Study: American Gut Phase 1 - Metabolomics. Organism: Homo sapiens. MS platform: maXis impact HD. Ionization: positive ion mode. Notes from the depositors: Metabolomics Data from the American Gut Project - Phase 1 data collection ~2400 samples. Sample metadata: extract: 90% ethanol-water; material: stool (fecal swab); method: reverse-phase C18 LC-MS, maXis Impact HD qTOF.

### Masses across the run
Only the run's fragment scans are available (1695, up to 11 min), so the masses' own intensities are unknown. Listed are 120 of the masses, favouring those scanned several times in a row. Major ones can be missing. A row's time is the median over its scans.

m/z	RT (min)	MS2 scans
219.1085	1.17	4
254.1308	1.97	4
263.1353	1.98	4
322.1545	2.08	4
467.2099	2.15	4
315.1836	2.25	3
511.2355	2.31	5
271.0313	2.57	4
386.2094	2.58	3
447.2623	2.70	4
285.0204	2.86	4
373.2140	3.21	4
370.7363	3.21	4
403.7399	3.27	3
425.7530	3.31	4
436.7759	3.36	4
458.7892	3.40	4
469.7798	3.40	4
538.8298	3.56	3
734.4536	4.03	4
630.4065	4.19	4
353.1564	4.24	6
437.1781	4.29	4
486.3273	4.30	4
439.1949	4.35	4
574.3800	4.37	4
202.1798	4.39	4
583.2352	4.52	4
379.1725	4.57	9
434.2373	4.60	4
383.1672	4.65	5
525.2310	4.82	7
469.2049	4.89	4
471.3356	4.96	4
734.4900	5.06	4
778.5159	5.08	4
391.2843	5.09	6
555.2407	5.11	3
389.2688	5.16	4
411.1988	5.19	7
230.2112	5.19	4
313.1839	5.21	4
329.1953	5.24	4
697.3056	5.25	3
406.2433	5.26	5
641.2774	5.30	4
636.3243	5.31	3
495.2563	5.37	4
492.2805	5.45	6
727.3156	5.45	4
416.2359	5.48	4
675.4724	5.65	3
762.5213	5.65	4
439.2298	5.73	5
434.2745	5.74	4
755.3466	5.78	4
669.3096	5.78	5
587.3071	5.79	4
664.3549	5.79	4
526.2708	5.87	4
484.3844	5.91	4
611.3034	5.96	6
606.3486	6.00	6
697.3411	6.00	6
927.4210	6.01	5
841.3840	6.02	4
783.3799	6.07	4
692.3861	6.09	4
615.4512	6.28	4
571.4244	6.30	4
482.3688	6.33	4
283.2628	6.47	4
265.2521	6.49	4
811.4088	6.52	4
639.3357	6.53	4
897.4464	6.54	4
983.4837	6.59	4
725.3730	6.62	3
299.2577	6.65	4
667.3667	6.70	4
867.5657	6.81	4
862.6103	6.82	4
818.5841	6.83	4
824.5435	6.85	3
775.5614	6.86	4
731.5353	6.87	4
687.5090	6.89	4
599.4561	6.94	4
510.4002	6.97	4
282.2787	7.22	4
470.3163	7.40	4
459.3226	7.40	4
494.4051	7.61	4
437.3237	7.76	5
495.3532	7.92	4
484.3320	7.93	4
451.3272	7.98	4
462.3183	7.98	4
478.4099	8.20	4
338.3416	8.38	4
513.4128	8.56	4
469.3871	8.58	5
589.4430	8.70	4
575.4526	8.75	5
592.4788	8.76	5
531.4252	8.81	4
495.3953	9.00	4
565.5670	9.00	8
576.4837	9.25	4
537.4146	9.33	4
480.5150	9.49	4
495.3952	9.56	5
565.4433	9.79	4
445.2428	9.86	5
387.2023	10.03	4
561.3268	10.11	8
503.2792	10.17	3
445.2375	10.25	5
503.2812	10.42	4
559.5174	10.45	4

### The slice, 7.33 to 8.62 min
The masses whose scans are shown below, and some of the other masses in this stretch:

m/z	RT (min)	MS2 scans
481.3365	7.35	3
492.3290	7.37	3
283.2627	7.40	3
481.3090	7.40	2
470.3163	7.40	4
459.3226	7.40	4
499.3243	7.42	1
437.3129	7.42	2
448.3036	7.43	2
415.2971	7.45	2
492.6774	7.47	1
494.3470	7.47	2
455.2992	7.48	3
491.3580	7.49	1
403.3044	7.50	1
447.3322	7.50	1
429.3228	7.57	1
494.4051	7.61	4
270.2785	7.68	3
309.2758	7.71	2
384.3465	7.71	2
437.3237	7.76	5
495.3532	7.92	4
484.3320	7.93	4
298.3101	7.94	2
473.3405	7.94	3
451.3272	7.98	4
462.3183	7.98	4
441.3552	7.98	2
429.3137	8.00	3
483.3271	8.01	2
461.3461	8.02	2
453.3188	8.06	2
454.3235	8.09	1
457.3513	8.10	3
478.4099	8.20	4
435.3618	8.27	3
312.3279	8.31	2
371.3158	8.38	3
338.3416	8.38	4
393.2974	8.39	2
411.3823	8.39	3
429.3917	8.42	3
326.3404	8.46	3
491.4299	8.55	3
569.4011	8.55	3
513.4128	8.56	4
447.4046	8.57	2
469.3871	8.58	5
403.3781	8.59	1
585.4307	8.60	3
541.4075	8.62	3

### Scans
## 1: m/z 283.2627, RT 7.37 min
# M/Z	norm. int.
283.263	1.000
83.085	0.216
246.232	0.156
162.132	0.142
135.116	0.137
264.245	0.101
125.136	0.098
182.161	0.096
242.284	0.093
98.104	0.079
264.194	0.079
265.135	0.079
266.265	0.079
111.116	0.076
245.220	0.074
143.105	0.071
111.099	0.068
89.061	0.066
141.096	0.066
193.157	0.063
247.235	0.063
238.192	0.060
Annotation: Tentative composition C18H35O2+.

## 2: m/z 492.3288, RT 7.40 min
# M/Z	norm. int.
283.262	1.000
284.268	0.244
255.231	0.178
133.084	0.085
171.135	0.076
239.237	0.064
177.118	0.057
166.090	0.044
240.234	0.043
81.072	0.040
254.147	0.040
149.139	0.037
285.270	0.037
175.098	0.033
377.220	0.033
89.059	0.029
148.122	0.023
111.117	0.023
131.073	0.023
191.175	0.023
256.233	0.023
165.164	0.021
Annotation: Tentative composition C28H46NO6+. This scan alone may not settle the call. Confidence 0.81.
Peak assignments:
  239.237 C16H31O+
  255.231 C16H31O2+
  283.262 C18H35O2+

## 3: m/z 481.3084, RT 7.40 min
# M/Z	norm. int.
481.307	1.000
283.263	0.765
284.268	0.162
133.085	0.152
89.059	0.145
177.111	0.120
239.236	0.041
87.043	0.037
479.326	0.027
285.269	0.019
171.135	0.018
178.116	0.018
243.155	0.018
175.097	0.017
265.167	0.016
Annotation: Tentative composition C29H46KO3+. This ion alone may not settle the call. Confidence 0.67.
Peak assignments:
  87.043 C4H7O2+
  239.236 C16H31O+
  283.263 C18H35O2+
  481.307 C29H46KO3+ precursor

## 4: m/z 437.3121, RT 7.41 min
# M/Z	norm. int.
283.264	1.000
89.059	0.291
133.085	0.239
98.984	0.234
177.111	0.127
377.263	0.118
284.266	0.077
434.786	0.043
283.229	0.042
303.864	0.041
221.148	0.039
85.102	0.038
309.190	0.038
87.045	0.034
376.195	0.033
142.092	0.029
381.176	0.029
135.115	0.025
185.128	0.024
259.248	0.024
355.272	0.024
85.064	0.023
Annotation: Tentative composition C22H45O8+. This scan alone may not settle the call. Confidence 0.77.
Peak assignments:
  89.059 C4H9O2+
  283.264 C18H35O2+

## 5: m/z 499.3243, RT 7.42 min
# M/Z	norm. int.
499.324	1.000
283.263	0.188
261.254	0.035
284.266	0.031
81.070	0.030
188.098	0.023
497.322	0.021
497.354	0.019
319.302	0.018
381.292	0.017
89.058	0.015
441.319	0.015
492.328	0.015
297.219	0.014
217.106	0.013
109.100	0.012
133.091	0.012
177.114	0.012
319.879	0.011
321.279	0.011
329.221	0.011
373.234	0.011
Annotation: Fragments with one fitting formula: 109.100 C8H13+, 81.070 C6H9+.

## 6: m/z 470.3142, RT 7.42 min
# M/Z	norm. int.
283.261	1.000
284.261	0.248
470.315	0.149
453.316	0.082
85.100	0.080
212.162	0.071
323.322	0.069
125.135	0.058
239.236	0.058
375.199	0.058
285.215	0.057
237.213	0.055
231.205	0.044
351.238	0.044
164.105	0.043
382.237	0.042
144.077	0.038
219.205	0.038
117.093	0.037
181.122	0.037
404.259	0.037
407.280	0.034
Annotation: Tentative composition C25H44NO7+. This scan alone may not settle the call. Confidence 0.61.
Peak assignments:
  85.100 C6H13+
  239.236 C16H31O+
  283.261 C18H35O2+
  351.238 C17H35O7+
  382.237 C24H32NO3+
  470.315 C25H44NO7+ precursor

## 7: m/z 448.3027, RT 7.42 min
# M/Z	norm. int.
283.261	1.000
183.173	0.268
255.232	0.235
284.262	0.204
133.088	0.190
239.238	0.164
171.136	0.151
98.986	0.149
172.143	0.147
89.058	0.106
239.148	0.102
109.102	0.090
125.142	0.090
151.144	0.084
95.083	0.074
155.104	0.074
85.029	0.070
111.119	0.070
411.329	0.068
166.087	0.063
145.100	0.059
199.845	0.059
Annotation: Tentative composition C26H42NO5+. This scan alone may not settle the call. Confidence 0.88.
Peak assignments:
  85.029 C4H5O2+
  109.102 C8H13+
  145.100 C11H13+
  183.173 C12H23O+
  255.232 C16H31O2+
  283.261 C18H35O2+

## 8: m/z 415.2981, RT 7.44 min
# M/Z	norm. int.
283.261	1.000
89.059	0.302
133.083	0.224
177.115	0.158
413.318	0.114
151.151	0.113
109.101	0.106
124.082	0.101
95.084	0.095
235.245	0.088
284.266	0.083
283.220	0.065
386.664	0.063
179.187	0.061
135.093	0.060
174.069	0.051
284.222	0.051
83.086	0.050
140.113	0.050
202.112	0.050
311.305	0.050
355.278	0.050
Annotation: Fragments with one fitting formula: 109.101 C8H13+, 89.059 C4H9O2+.

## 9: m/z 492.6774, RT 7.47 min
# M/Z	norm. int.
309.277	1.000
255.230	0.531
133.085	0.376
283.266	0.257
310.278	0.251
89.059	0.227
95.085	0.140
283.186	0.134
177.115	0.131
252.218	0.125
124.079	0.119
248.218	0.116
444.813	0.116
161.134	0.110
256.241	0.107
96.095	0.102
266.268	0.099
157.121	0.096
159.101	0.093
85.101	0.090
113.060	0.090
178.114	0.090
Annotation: Fragments with one fitting formula: 95.085 C7H11+, 89.059 C4H9O2+, 85.101 C6H13+.

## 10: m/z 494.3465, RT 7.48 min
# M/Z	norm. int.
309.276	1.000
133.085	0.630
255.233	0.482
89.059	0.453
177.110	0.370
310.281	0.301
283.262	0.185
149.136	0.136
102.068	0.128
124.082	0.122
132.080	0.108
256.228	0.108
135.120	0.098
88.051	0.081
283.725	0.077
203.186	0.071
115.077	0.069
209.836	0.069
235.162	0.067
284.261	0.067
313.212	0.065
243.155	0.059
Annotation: Tentative composition C26H49NNaO6+. This scan alone may not settle the call. Confidence 0.80.
Peak assignments:
  132.080 C9H10N+
  243.155 C11H24NaO4+
  255.233 C16H31O2+
  256.228 C15H30NO2+
  283.262 C18H35O2+
  309.276 C18H38NaO2+

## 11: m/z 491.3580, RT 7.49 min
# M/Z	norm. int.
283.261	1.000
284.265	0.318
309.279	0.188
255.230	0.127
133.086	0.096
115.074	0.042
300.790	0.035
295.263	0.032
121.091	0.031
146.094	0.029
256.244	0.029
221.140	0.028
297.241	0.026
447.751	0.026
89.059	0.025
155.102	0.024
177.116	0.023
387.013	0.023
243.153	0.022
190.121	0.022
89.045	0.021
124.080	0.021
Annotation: Tentatively CCCCCCCCCCCCCCCC(=O)OCCOCCOCCOCCOCC(=O)O or a related isomer (C26H50O8, [M+H]+). This scan alone may not settle the call. Confidence 0.67.
Peak assignments:
  283.261 C18H35O2+
  309.279 C20H37O2+

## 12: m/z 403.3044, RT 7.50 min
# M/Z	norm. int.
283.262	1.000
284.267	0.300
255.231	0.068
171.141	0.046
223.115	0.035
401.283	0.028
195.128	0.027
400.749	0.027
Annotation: Composition C22H43O6+; not identified further. This scan alone may not settle the call. Confidence 0.90.
Candidates for C22H42O6 [M+H]+, with the chance of each:
  0.27 Span 40, CCCCCCCCCCCCCCCC(=O)OCC(O)C1OCC(O)C1O
  0.05 2-[2-(2-hexadecanoyloxyethoxy)ethoxy]acetic acid, CCCCCCCCCCCCCCCC(=O)OCCOCCOCC(=O)O
  0.68 none of these
Peak assignments:
  255.231 C16H31O2+
  283.262 C18H35O2+

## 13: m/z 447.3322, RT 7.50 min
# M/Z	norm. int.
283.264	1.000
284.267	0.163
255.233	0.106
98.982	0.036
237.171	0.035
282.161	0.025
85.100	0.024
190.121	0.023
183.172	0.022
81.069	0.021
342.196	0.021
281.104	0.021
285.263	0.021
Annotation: Tentatively 2-[2-[2-(2-hexadecanoyloxyethoxy)ethoxy]ethoxy]acetic acid, CCCCCCCCCCCCCCCC(=O)OCCOCCOCCOCC(=O)O or a related isomer (C24H46O7, [M+H]+). Confidence 0.67.
Peak assignments:
  255.233 C16H31O2+
  283.264 C18H35O2+

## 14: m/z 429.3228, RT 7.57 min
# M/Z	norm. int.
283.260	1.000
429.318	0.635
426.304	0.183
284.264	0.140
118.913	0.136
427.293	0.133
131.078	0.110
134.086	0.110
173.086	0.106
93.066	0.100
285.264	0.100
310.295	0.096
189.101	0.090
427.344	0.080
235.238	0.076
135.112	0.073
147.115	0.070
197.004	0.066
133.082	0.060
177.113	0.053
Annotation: Tentative composition C24H45O6+. This scan alone may not settle the call. Much of the strong signal is not assigned to this ion.

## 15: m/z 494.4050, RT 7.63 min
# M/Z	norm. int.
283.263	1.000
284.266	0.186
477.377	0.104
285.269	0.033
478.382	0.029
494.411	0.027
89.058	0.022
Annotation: Composition C26H56NO7+; not identified further. Much of the strong signal is not assigned to this ion.

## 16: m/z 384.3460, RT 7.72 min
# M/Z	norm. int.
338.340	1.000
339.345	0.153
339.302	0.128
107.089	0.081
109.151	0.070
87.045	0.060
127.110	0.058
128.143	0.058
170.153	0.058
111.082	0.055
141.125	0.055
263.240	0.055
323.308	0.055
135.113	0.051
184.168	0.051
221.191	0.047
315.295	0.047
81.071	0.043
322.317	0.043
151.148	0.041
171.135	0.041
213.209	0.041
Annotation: Composition C23H46NO3+; not identified further. Confidence 0.95.
Peak assignments:
  128.143 C8H18N+
  151.148 C11H19+
  170.153 C10H20NO+
  184.168 C11H22NO+
  338.340 C22H44NO+

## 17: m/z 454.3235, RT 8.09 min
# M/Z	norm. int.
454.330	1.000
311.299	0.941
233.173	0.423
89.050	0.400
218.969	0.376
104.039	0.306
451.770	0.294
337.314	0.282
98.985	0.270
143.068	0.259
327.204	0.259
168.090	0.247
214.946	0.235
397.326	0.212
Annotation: Tentative composition C26H45O6+. The selected precursor is its M+1 isotope peak.

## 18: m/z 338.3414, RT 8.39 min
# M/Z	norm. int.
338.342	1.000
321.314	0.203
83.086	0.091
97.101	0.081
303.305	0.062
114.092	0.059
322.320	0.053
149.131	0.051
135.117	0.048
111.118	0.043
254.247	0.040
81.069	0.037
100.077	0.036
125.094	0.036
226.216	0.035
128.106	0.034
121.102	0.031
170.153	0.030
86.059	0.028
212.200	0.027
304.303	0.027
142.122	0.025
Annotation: Likely formula C22H43NO ([M+H]+, ion C22H44NO+). Confidence 0.96. Likely class: Fatty Acyls.
Peak assignments:
  81.069 C6H9+
  83.086 C6H11+
  86.059 C4H8NO+
  97.101 C7H13+
  114.092 C6H12NO+
  128.106 C7H14NO+
  135.117 C10H15+
  142.122 C8H16NO+
  170.153 C10H20NO+
  212.200 C13H26NO+
  226.216 C14H28NO+
  254.247 C16H32NO+
  303.305 C22H39+
  321.314 C22H41O+
  338.342 C22H44NO+ precursor

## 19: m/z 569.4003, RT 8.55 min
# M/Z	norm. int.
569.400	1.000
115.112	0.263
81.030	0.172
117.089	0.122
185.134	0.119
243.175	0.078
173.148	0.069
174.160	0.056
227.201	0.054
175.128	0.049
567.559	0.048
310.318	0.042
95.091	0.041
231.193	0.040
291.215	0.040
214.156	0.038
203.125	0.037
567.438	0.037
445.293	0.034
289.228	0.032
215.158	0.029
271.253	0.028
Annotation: Tentative composition C30H58NaO8+. This scan alone may not settle the call.

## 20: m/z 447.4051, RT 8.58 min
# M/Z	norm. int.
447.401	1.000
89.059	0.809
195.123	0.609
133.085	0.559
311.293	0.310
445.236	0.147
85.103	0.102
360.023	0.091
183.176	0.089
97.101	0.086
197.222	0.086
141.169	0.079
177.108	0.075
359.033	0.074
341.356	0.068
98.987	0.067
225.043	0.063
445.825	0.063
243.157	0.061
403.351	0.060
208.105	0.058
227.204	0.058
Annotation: Likely formula C26H54O5 ([M+H]+, ion C26H55O5+). This scan alone may not settle the call. Confidence 0.75.
Candidates for C26H54O5 [M+H]+, with the chance of each:
  0.28 2-[2-[2-(2-octadecoxyethoxy)ethoxy]ethoxy]ethanol, CCCCCCCCCCCCCCCCCCOCCOCCOCCOCCO
  0.05 1-[2-[2-[2-(2-hexoxyethoxy)ethoxy]ethoxy]ethoxy]dodecane, CCCCCCCCCCCCOCCOCCOCCOCCOCCCCCC
  0.04 1-[2-[2-[2-(2-octoxyethoxy)ethoxy]ethoxy]ethoxy]decane, CCCCCCCCCCOCCOCCOCCOCCOCCCCCCCC
  0.03 1-[2-[2-[2-(2-pentoxyethoxy)ethoxy]ethoxy]ethoxy]tridecane, CCCCCCCCCCCCCOCCOCCOCCOCCOCCCCC
  0.03 2-[2-[2-[2-(2-heptylundecoxy)ethoxy]ethoxy]ethoxy]ethanol, CCCCCCCCCC(CCCCCCC)COCCOCCOCCOCCO
  0.57 none of these
Peak assignments:
  97.101 C7H13+
  195.123 C8H19O5+
  447.401 C26H55O5+ precursor

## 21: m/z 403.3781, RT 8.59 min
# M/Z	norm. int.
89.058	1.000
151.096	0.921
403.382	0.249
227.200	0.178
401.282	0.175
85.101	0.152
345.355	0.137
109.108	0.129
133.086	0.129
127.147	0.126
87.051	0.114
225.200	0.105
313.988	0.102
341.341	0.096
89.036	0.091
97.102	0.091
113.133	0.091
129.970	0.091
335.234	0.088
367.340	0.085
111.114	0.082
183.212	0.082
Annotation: Likely formula C24H50O4 ([M+H]+, ion C24H51O4+).

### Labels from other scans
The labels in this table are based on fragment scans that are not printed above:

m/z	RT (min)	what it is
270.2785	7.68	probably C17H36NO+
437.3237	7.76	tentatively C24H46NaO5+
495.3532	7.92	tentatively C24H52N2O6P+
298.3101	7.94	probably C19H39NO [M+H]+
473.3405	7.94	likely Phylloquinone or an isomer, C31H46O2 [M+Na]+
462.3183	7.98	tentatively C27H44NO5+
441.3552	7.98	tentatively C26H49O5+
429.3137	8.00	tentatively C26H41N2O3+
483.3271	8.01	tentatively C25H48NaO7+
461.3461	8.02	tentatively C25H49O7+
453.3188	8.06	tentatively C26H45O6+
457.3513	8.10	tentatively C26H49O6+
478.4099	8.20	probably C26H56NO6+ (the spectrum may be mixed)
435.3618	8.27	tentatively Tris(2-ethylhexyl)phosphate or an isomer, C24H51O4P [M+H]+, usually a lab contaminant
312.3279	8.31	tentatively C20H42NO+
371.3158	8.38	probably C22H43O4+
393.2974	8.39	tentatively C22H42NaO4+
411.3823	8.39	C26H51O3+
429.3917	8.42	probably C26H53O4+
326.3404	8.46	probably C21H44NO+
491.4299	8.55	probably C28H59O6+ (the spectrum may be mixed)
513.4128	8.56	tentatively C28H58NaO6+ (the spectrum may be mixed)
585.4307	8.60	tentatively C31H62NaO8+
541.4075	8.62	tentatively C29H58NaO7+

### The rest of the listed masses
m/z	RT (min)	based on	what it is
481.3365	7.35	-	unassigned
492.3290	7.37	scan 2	tentatively C28H46NO6+
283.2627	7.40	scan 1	tentatively C18H35O2+
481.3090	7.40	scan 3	tentatively C29H46KO3+
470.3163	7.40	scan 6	tentatively C25H44NO7+
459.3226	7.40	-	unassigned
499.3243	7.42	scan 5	unassigned
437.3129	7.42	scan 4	tentatively C22H45O8+
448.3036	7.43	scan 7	tentatively C26H42NO5+
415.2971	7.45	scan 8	unassigned
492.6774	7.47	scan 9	unassigned
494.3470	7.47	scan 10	tentatively C26H49NNaO6+
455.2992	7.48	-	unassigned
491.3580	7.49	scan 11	tentatively CCCCCCCCCCCCCCCC(=O)OCCOCCOCCOCCOCC(=O)O or an isomer, C26H50O8 [M+H]+, usually a lab contaminant
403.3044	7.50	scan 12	probably C22H43O6+
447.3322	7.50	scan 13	tentatively 2-[2-[2-(2-hexadecanoyloxyethoxy)ethoxy]ethoxy]acetic acid or an isomer, C24H46O7 [M+H]+, usually a lab contaminant
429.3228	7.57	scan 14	tentatively C24H45O6+ (the spectrum may be mixed)
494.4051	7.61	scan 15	probably C26H56NO7+ (the spectrum may be mixed)
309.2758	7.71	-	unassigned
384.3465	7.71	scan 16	C23H46NO3+
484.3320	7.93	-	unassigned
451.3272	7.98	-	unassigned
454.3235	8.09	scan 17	perhaps an isotope peak of C26H45O6+
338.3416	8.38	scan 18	probably C22H43NO [M+H]+
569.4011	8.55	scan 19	tentatively C30H58NaO8+
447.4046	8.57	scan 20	probably C26H54O5 [M+H]+
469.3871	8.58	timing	probably [M+Na]+ of the molecule that gives 447.4046 (C26H54O5)
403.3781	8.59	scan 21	probably C24H50O4 [M+H]+

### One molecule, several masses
- At 8.57 min, 2 masses probably come from one molecule, C26H54O5: 447.4046 [M+H]+ and 469.3871 [M+Na]+.